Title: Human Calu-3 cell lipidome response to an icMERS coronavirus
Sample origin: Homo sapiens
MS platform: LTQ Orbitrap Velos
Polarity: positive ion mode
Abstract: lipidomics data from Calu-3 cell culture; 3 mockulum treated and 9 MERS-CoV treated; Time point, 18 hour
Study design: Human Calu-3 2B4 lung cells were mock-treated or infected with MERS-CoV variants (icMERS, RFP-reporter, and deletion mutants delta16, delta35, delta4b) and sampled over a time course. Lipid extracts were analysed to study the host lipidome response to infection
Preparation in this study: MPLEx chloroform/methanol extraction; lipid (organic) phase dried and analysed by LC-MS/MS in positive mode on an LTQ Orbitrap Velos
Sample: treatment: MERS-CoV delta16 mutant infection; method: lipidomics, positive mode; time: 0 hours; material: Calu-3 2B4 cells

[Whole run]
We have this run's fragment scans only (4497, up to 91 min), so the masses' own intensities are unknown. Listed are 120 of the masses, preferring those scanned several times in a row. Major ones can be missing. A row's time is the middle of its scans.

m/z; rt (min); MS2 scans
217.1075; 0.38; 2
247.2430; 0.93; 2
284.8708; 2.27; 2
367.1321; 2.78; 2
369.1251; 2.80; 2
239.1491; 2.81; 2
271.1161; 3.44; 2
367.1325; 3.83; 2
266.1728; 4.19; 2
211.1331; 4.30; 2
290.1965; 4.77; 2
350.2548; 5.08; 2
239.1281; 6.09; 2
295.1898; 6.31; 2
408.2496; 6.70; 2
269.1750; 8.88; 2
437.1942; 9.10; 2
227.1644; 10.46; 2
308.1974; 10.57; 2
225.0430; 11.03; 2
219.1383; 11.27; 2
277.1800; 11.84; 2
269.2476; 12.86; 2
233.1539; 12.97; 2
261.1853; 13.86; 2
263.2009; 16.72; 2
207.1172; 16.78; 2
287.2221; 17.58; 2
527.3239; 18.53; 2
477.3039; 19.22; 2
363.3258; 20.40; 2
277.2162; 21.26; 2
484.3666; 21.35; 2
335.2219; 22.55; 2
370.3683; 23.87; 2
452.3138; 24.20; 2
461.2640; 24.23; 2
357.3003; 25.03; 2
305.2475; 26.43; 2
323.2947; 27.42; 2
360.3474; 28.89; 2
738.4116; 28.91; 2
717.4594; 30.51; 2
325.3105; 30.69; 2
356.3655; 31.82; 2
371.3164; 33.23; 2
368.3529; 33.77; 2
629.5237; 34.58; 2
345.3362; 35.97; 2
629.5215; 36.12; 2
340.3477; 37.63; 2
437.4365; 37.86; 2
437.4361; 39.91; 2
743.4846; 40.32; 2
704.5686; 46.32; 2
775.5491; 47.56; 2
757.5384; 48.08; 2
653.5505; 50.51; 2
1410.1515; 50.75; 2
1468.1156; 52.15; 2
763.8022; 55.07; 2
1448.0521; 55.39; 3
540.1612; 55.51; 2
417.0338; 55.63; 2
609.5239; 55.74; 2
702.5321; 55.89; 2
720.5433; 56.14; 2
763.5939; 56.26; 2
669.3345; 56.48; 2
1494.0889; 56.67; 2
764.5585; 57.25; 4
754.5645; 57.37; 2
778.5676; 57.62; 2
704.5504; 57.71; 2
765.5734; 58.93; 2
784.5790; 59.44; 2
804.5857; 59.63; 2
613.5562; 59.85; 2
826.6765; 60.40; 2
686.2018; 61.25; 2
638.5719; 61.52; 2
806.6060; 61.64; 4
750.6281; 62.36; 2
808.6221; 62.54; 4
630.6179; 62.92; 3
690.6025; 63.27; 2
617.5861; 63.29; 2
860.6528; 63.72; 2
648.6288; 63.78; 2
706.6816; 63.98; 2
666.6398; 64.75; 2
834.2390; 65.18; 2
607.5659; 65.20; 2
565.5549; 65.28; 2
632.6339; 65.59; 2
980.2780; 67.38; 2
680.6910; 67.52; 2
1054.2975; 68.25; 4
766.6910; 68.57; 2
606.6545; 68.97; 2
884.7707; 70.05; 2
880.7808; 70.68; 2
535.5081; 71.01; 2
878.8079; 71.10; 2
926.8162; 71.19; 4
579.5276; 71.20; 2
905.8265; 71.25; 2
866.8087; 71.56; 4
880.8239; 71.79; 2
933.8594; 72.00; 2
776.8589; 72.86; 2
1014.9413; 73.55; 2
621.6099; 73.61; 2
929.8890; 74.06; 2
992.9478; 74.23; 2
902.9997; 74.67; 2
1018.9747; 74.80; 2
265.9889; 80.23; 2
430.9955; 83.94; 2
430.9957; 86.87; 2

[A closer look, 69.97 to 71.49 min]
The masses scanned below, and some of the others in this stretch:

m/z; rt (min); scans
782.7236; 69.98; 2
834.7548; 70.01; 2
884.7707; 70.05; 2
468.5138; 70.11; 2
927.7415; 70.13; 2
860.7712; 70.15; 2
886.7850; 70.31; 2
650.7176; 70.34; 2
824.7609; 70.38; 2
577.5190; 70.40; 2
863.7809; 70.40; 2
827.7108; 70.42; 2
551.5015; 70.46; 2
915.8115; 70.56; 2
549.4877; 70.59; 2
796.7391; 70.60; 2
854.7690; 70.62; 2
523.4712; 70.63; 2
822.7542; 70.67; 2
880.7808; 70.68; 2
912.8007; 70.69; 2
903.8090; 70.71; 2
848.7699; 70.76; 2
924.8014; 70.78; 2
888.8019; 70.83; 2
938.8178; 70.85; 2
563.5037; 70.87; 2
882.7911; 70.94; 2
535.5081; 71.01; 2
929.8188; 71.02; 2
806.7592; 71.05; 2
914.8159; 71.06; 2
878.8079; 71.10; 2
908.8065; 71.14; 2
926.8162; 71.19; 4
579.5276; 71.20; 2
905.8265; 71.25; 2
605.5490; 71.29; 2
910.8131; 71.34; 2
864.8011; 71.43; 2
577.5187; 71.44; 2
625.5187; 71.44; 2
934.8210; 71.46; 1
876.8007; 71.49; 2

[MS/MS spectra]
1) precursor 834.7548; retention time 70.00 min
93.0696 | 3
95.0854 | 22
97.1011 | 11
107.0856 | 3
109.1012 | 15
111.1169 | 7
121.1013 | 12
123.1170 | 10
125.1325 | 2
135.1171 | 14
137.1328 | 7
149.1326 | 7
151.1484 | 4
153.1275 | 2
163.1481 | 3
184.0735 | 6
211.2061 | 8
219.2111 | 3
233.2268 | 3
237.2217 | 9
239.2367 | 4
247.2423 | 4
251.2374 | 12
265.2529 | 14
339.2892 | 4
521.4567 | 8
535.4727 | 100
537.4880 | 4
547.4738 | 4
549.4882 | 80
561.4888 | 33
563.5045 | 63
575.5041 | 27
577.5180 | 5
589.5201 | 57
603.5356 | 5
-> Level 3: TG 49:2 | C52H96O6 | [M+NH4]+.
Assigned peaks:
  603.5356: C39H71O4+
  589.5201: C38H69O4+
  577.5180: C37H69O4+
  575.5041: C37H67O4+
  563.5045: C36H67O4+
  561.4888: C36H65O4+
  549.4882: C35H65O4+
  547.4738: C35H63O4+
  537.4880: C34H65O4+
  535.4727: C34H63O4+
  521.4567: C33H61O4+
  265.2529: C18H33O+
  251.2374: C17H31O+
  247.2423: C18H31+
  237.2217: C16H29O+
  211.2061: C14H27O+
  151.1484: C11H19+
  149.1326: C11H17+
  137.1328: C10H17+
  135.1171: C10H15+
  123.1170: C9H15+
  121.1013: C9H13+
  111.1169: C8H15+
  109.1012: C8H13+
  97.1011: C7H13+
  95.0854: C7H11+

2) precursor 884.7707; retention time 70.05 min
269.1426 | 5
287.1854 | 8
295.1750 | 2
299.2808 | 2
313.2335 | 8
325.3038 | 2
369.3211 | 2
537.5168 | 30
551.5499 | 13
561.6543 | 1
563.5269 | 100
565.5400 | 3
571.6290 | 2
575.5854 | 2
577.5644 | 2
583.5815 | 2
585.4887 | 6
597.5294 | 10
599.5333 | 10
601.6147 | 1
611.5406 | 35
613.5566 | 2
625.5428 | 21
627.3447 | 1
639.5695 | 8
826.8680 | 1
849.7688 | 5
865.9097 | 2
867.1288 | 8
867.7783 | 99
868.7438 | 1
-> Ion formula C56H102NO6+; adduct and structure open. Class: Glycerolipids.
Assigned peaks:
  639.5695: C43H75O3+
  625.5428: C38H73O6+
  611.5406: C41H71O3+
  585.4887: C38H65O4+
  287.1854: C15H27O5+

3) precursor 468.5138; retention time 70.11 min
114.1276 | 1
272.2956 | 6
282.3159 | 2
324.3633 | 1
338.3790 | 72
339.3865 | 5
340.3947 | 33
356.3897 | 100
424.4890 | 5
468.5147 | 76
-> C31H66NO+; most likely C31H66NO as [M]+. No structure assigned.
Assigned peaks:
  468.5147: precursor
  424.4890: C29H62N+ loss of C2H4O
  356.3897: C23H50NO+
  340.3947: C23H50N+
  338.3790: C23H48N+
  272.2956: C17H38NO+

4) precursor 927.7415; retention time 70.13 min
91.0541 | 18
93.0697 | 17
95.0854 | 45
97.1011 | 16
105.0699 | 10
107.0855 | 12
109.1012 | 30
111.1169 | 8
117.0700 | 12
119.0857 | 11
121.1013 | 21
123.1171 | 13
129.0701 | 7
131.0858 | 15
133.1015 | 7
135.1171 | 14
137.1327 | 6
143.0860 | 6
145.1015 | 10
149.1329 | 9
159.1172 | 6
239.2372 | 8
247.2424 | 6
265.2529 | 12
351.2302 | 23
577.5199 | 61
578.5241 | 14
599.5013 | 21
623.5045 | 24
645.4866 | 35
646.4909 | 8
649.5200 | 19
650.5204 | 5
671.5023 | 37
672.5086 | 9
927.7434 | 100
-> Tentative composition C59H100NaO6+.
Assigned peaks:
  927.7434: precursor
  671.5023: C43H68NaO4+
  623.5045: C41H67O4+
  599.5013: C37H68NaO4+
  577.5199: C37H69O4+
  351.2302: C22H32NaO2+
  265.2529: C18H33O+
  247.2424: C18H31+
  239.2372: C16H31O+
  159.1172: C12H15+
  149.1329: C11H17+
  145.1015: C11H13+
  143.0860: C11H11+
  137.1327: C10H17+
  135.1171: C10H15+
  133.1015: C10H13+
  131.0858: C10H11+
  129.0701: C10H9+
  123.1171: C9H15+
  121.1013: C9H13+
  119.0857: C9H11+
  117.0700: C9H9+
  111.1169: C8H15+
  109.1012: C8H13+
  107.0855: C8H11+
  105.0699: C8H9+
  97.1011: C7H13+
  95.0854: C7H11+
  93.0697: C7H9+
  91.0541: C7H7+

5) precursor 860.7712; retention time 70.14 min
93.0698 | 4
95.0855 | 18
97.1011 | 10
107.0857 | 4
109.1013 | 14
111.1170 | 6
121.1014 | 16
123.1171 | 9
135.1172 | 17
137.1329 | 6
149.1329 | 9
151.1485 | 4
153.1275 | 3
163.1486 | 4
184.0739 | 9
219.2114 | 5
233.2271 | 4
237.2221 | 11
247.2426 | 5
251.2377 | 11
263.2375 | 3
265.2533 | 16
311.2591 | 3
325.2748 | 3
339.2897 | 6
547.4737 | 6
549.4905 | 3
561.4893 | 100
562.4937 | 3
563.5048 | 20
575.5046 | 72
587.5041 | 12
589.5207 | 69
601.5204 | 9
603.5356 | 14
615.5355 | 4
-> [M+NH4]+ of TG 51:3, C54H98O6 (rule-based lipid annotation).
Assigned peaks:
  615.5355: C40H71O4+
  603.5356: C39H71O4+
  601.5204: C39H69O4+
  589.5207: C38H69O4+
  587.5041: C38H67O4+
  575.5046: C37H67O4+
  563.5048: C36H67O4+
  561.4893: C36H65O4+
  547.4737: C35H63O4+
  339.2897: C21H39O3+
  265.2533: C18H33O+
  251.2377: C17H31O+
  247.2426: C18H31+
  237.2221: C16H29O+
  233.2271: C17H29+
  219.2114: C16H27+
  149.1329: C11H17+
  137.1329: C10H17+
  135.1172: C10H15+
  123.1171: C9H15+
  121.1014: C9H13+
  111.1170: C8H15+
  109.1013: C8H13+
  107.0857: C8H11+
  97.1011: C7H13+
  95.0855: C7H11+
  93.0698: C7H9+

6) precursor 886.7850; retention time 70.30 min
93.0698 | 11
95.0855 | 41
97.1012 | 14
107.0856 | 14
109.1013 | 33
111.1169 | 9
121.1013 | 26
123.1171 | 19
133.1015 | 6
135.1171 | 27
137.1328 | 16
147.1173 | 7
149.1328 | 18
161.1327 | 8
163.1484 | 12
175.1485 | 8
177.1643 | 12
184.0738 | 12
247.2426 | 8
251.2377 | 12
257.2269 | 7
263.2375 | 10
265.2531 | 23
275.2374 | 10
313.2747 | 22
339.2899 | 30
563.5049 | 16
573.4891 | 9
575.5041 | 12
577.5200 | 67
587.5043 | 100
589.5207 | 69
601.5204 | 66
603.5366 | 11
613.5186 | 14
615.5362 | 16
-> Level 3: TG 53:4 | C56H100O6 | [M+NH4]+. Only the total of carbons and double bonds is known.
Assigned peaks:
  615.5362: C40H71O4+
  613.5186: C40H69O4+
  603.5366: C39H71O4+
  601.5204: C39H69O4+
  589.5207: C38H69O4+
  587.5043: C38H67O4+
  577.5200: C37H69O4+
  575.5041: C37H67O4+
  573.4891: C37H65O4+
  563.5049: C36H67O4+
  339.2899: C21H39O3+
  313.2747: C19H37O3+
  275.2374: C19H31O+
  265.2531: C18H33O+
  263.2375: C18H31O+
  257.2269: C19H29+
  251.2377: C17H31O+
  247.2426: C18H31+
  177.1643: C13H21+
  175.1485: C13H19+
  163.1484: C12H19+
  161.1327: C12H17+
  149.1328: C11H17+
  147.1173: C11H15+
  137.1328: C10H17+
  135.1171: C10H15+
  133.1015: C10H13+
  123.1171: C9H15+
  121.1013: C9H13+
  111.1169: C8H15+
  109.1013: C8H13+
  107.0856: C8H11+
  97.1012: C7H13+
  95.0855: C7H11+
  93.0698: C7H9+

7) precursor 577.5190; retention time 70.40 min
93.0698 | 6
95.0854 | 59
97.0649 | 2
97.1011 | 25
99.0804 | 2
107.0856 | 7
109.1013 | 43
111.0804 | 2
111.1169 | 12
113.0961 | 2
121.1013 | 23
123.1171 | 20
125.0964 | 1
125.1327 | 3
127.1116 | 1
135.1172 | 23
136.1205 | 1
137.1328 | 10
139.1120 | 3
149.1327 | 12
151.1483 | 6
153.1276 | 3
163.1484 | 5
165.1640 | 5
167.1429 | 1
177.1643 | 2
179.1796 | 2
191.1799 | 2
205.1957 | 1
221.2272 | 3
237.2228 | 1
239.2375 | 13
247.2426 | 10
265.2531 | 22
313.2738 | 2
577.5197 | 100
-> Ion formula C37H69O4+; adduct and structure open. Class: Glycerolipids.
Assigned peaks:
  577.5197: precursor
  265.2531: C18H33O+
  247.2426: C18H31+
  239.2375: C16H31O+
  221.2272: C16H29+
  165.1640: C12H21+
  163.1484: C12H19+
  153.1276: C10H17O+
  151.1483: C11H19+
  149.1327: C11H17+
  139.1120: C9H15O+
  137.1328: C10H17+
  135.1172: C10H15+
  125.1327: C9H17+
  123.1171: C9H15+
  121.1013: C9H13+
  111.1169: C8H15+
  111.0804: C7H11O+
  109.1013: C8H13+
  107.0856: C8H11+
  97.1011: C7H13+
  95.0854: C7H11+
  93.0698: C7H9+

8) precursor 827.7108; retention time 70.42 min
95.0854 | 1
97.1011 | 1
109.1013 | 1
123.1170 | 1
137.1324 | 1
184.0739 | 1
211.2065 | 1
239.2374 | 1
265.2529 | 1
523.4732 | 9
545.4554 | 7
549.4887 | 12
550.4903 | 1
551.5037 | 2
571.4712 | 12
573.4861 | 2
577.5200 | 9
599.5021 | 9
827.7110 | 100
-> C51H96NaO6+; most likely C51H96O6 as [M+Na]+. No structure assigned. Class: Glycerolipids.
Assigned peaks:
  827.7110: precursor
  599.5021: C37H68NaO4+
  577.5200: C37H69O4+
  571.4712: C35H64NaO4+
  549.4887: C35H65O4+
  523.4732: C33H63O4+
  265.2529: C18H33O+
  239.2374: C16H31O+
  211.2065: C14H27O+
  137.1324: C10H17+
  123.1170: C9H15+
  109.1013: C8H13+
  97.1011: C7H13+
  95.0854: C7H11+

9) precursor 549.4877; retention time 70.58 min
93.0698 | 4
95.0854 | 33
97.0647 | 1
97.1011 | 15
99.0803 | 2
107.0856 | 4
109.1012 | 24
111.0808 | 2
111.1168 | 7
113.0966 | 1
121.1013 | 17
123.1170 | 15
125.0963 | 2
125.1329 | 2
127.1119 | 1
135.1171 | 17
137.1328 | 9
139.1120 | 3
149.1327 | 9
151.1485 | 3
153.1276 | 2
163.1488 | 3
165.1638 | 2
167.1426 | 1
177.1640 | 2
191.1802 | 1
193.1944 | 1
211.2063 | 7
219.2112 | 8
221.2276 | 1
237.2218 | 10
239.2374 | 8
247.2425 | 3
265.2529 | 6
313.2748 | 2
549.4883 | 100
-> Ion formula C35H65O4+; adduct and structure open. Class: Glycerolipids.
Assigned peaks:
  549.4883: precursor
  313.2748: C19H37O3+
  265.2529: C18H33O+
  247.2425: C18H31+
  239.2374: C16H31O+
  237.2218: C16H29O+
  221.2276: C16H29+
  219.2112: C16H27+
  211.2063: C14H27O+
  177.1640: C13H21+
  165.1638: C12H21+
  163.1488: C12H19+
  153.1276: C10H17O+
  151.1485: C11H19+
  149.1327: C11H17+
  139.1120: C9H15O+
  137.1328: C10H17+
  135.1171: C10H15+
  125.1329: C9H17+
  125.0963: C8H13O+
  123.1170: C9H15+
  121.1013: C9H13+
  111.1168: C8H15+
  111.0808: C7H11O+
  109.1012: C8H13+
  107.0856: C8H11+
  99.0803: C6H11O+
  97.1011: C7H13+
  95.0854: C7H11+
  93.0698: C7H9+

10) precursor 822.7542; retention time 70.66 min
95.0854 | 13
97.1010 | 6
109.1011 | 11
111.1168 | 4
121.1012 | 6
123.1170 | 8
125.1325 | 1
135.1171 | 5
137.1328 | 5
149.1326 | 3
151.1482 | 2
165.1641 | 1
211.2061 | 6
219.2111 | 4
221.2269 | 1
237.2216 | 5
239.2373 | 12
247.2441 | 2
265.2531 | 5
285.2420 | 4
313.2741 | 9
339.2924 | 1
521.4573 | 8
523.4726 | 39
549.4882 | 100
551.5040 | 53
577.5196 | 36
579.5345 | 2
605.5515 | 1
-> Lipid: TG 48:1 (C51H96O6, [M+NH4]+). Sum composition; the individual chains are not resolved.
Assigned peaks:
  577.5196: C37H69O4+
  551.5040: C35H67O4+
  549.4882: C35H65O4+
  523.4726: C33H63O4+
  521.4573: C33H61O4+
  313.2741: C19H37O3+
  265.2531: C18H33O+
  239.2373: C16H31O+
  237.2216: C16H29O+
  211.2061: C14H27O+
  137.1328: C10H17+
  135.1171: C10H15+
  123.1170: C9H15+
  121.1012: C9H13+
  111.1168: C8H15+
  109.1011: C8H13+
  97.1010: C7H13+
  95.0854: C7H11+

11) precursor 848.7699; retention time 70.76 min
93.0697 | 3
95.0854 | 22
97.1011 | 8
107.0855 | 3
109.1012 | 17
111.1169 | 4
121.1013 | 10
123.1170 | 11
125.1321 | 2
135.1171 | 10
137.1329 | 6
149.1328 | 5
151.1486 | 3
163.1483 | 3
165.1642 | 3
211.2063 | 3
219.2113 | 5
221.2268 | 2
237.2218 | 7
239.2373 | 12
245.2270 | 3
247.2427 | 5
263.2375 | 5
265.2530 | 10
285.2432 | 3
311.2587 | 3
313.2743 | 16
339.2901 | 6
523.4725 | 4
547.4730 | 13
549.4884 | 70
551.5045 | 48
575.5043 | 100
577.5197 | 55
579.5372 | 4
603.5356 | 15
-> Lipid: TG 50:2 (C53H98O6, [M+NH4]+). Only the total of carbons and double bonds is known.
Assigned peaks:
  603.5356: C39H71O4+
  579.5372: C37H71O4+
  577.5197: C37H69O4+
  575.5043: C37H67O4+
  551.5045: C35H67O4+
  549.4884: C35H65O4+
  547.4730: C35H63O4+
  523.4725: C33H63O4+
  339.2901: C21H39O3+
  313.2743: C19H37O3+
  265.2530: C18H33O+
  263.2375: C18H31O+
  247.2427: C18H31+
  239.2373: C16H31O+
  237.2218: C16H29O+
  219.2113: C16H27+
  149.1328: C11H17+
  137.1329: C10H17+
  135.1171: C10H15+
  123.1170: C9H15+
  121.1013: C9H13+
  111.1169: C8H15+
  109.1012: C8H13+
  97.1011: C7H13+
  95.0854: C7H11+

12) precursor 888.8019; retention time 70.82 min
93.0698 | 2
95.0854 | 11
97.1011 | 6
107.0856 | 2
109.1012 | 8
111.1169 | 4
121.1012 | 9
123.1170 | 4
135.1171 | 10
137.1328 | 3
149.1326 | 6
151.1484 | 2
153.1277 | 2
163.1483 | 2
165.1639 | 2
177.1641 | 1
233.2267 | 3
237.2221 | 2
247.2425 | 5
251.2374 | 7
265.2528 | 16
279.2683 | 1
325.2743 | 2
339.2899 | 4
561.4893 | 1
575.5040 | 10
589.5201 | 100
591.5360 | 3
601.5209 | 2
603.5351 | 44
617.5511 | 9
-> triacylglycerol; TG 53:3; C56H102O6; [M+NH4]+. Sum composition; the individual chains are not resolved.
Assigned peaks:
  617.5511: C40H73O4+
  603.5351: C39H71O4+
  589.5201: C38H69O4+
  575.5040: C37H67O4+
  339.2899: C21H39O3+
  265.2528: C18H33O+
  251.2374: C17H31O+
  247.2425: C18H31+
  149.1326: C11H17+
  135.1171: C10H15+
  121.1012: C9H13+
  109.1012: C8H13+
  97.1011: C7H13+
  95.0854: C7H11+

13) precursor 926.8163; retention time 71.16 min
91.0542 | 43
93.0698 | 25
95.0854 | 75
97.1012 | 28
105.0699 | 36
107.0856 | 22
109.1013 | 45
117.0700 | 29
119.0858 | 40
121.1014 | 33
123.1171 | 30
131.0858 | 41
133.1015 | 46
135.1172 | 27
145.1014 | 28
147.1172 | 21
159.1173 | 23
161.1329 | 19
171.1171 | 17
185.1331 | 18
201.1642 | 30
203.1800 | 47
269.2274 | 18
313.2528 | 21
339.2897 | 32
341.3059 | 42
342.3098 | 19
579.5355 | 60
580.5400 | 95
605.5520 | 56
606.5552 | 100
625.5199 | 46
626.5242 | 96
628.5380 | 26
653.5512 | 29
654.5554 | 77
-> Level 3: TG 56:5 | C59H104O6 | [M+NH4]+.
Assigned peaks:
  653.5512: C43H73O4+
  625.5199: C41H69O4+
  605.5520: C39H73O4+
  579.5355: C37H71O4+
  341.3059: C21H41O3+
  339.2897: C21H39O3+
  313.2528: C22H33O+
  269.2274: C20H29+
  203.1800: C15H23+
  201.1642: C15H21+
  185.1331: C14H17+
  171.1171: C13H15+
  161.1329: C12H17+
  159.1173: C12H15+
  147.1172: C11H15+
  145.1014: C11H13+
  135.1172: C10H15+
  133.1015: C10H13+
  131.0858: C10H11+
  123.1171: C9H15+
  121.1014: C9H13+
  119.0858: C9H11+
  117.0700: C9H9+
  109.1013: C8H13+
  107.0856: C8H11+
  105.0699: C8H9+
  97.1012: C7H13+
  95.0854: C7H11+
  93.0698: C7H9+
  91.0542: C7H7+

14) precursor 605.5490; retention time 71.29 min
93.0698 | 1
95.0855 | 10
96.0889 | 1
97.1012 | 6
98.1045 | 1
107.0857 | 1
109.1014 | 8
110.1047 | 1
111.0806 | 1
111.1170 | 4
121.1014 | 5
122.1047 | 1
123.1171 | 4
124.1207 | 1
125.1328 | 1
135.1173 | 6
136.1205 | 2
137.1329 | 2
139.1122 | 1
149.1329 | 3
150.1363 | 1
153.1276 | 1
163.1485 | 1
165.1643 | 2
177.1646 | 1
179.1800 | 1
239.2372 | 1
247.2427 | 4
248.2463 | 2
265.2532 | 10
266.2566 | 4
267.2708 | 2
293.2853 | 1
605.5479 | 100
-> Ion formula C39H73O4+; adduct and structure open.
Assigned peaks:
  605.5479: precursor
  293.2853: C20H37O+
  265.2532: C18H33O+
  247.2427: C18H31+
  239.2372: C16H31O+
  179.1800: C13H23+
  177.1646: C13H21+
  165.1643: C12H21+
  163.1485: C12H19+
  153.1276: C10H17O+
  149.1329: C11H17+
  139.1122: C9H15O+
  137.1329: C10H17+
  135.1173: C10H15+
  125.1328: C9H17+
  123.1171: C9H15+
  121.1014: C9H13+
  111.1170: C8H15+
  111.0806: C7H11O+
  109.1014: C8H13+
  107.0857: C8H11+
  97.1012: C7H13+
  95.0855: C7H11+
  93.0698: C7H9+

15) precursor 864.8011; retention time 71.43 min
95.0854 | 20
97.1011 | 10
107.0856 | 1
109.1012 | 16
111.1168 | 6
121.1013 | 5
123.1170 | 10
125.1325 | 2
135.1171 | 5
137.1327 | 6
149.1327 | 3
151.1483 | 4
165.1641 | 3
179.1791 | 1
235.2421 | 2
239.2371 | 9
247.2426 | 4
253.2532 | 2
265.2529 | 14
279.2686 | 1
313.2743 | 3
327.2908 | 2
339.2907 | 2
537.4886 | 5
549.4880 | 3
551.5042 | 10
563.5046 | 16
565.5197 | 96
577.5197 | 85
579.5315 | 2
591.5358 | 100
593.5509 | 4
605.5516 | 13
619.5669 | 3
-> Level 3: TG 51:1 | C54H102O6 | [M+NH4]+. Only the total of carbons and double bonds is known.
Assigned peaks:
  605.5516: C39H73O4+
  591.5358: C38H71O4+
  577.5197: C37H69O4+
  565.5197: C36H69O4+
  563.5046: C36H67O4+
  551.5042: C35H67O4+
  537.4886: C34H65O4+
  265.2529: C18H33O+
  247.2426: C18H31+
  239.2371: C16H31O+
  151.1483: C11H19+
  137.1327: C10H17+
  135.1171: C10H15+
  123.1170: C9H15+
  121.1013: C9H13+
  111.1168: C8H15+
  109.1012: C8H13+
  97.1011: C7H13+
  95.0854: C7H11+

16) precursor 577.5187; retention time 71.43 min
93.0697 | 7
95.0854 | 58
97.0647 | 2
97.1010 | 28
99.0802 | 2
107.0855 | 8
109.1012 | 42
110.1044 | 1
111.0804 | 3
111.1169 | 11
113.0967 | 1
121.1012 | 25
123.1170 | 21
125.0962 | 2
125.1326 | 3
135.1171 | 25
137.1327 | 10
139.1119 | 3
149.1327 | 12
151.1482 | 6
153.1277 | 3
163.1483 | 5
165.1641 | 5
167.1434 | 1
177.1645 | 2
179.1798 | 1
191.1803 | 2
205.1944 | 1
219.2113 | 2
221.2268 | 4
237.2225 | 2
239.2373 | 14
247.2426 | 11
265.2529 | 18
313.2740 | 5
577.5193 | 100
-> Ion formula C37H69O4+; adduct and structure open. Class: Glycerolipids.
Assigned peaks:
  577.5193: precursor
  313.2740: C19H37O3+
  265.2529: C18H33O+
  247.2426: C18H31+
  239.2373: C16H31O+
  221.2268: C16H29+
  165.1641: C12H21+
  163.1483: C12H19+
  153.1277: C10H17O+
  151.1482: C11H19+
  149.1327: C11H17+
  139.1119: C9H15O+
  137.1327: C10H17+
  135.1171: C10H15+
  125.1326: C9H17+
  125.0962: C8H13O+
  123.1170: C9H15+
  121.1012: C9H13+
  111.1169: C8H15+
  111.0804: C7H11O+
  109.1012: C8H13+
  107.0855: C8H11+
  97.1010: C7H13+
  95.0854: C7H11+
  93.0697: C7H9+

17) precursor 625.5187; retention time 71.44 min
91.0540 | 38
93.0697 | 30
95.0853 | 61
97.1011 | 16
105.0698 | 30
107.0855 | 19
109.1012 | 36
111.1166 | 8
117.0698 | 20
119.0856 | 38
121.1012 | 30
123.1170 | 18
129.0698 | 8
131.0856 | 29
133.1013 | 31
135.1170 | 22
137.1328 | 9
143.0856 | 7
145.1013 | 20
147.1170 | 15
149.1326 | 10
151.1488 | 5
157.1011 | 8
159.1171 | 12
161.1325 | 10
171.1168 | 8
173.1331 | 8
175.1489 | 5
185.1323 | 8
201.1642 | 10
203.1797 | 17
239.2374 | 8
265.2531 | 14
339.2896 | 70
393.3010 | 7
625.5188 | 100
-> C41H69O4+; most likely C41H70O5 as [M+H-H2O]+. No structure assigned. Class: Glycerolipids.
Assigned peaks:
  625.5188: precursor
  393.3010: C24H41O4+
  339.2896: C21H39O3+
  265.2531: C18H33O+
  239.2374: C16H31O+
  203.1797: C15H23+
  201.1642: C15H21+
  185.1323: C14H17+
  175.1489: C13H19+
  173.1331: C13H17+
  171.1168: C13H15+
  161.1325: C12H17+
  159.1171: C12H15+
  157.1011: C12H13+
  151.1488: C11H19+
  149.1326: C11H17+
  147.1170: C11H15+
  145.1013: C11H13+
  143.0856: C11H11+
  137.1328: C10H17+
  135.1170: C10H15+
  133.1013: C10H13+
  131.0856: C10H11+
  129.0698: C10H9+
  123.1170: C9H15+
  121.1012: C9H13+
  119.0856: C9H11+
  117.0698: C9H9+
  111.1166: C8H15+
  109.1012: C8H13+
  107.0855: C8H11+
  105.0698: C8H9+
  97.1011: C7H13+
  95.0853: C7H11+
  93.0697: C7H9+
  91.0540: C7H7+

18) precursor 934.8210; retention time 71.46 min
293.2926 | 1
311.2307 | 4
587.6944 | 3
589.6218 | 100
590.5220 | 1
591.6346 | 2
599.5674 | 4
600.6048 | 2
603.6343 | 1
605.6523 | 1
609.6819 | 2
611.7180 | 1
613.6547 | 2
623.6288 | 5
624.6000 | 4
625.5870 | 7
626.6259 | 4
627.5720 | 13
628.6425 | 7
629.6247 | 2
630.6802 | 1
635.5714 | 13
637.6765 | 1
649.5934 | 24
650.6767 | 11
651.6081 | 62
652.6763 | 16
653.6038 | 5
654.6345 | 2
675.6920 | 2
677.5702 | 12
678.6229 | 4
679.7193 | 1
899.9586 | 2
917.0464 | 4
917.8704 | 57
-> Tentative composition C61H108NO5+. A better scan would help confirm this.

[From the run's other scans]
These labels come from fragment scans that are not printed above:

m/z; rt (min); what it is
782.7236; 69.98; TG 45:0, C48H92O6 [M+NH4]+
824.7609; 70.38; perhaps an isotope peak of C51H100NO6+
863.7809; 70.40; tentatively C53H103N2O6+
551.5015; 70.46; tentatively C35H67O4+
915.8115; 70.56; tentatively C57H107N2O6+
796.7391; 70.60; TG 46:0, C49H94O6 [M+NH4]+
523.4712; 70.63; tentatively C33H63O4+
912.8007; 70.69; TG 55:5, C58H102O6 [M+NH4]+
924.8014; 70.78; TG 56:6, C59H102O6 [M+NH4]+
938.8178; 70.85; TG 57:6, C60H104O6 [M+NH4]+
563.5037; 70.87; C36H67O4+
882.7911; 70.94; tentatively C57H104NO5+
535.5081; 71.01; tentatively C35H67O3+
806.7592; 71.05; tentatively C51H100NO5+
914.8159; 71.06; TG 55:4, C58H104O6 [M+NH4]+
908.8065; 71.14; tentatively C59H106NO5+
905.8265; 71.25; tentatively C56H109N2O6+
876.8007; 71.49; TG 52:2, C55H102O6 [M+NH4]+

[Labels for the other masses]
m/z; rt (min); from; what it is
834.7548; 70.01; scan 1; TG 49:2, C52H96O6 [M+NH4]+
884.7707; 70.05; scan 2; C56H102NO6+
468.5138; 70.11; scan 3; probably C31H66NO [M]+
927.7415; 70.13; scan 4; tentatively C59H100NaO6+
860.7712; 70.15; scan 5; TG 51:3, C54H98O6 [M+NH4]+
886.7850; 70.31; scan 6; TG 53:4, C56H100O6 [M+NH4]+
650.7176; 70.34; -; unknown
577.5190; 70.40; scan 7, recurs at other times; C37H69O4+ (perhaps background, or a peak's tail)
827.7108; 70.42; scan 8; probably C51H96O6 [M+Na]+
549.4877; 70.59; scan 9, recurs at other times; C35H65O4+ (perhaps background, or a peak's tail)
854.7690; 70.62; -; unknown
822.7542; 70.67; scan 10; TG 48:1, C51H96O6 [M+NH4]+
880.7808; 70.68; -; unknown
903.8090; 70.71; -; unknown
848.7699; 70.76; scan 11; TG 50:2, C53H98O6 [M+NH4]+
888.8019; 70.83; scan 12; TG 53:3, C56H102O6 [M+NH4]+
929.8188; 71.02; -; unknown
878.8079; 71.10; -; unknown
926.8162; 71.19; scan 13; TG 56:5, C59H104O6 [M+NH4]+
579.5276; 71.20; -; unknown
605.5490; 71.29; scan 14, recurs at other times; C39H73O4+ (perhaps background, or a peak's tail)
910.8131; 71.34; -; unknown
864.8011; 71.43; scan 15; TG 51:1, C54H102O6 [M+NH4]+
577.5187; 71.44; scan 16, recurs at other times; C37H69O4+ (perhaps background, or a peak's tail)
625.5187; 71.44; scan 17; probably C41H70O5 [M+H-H2O]+
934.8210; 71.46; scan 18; tentatively C61H108NO5+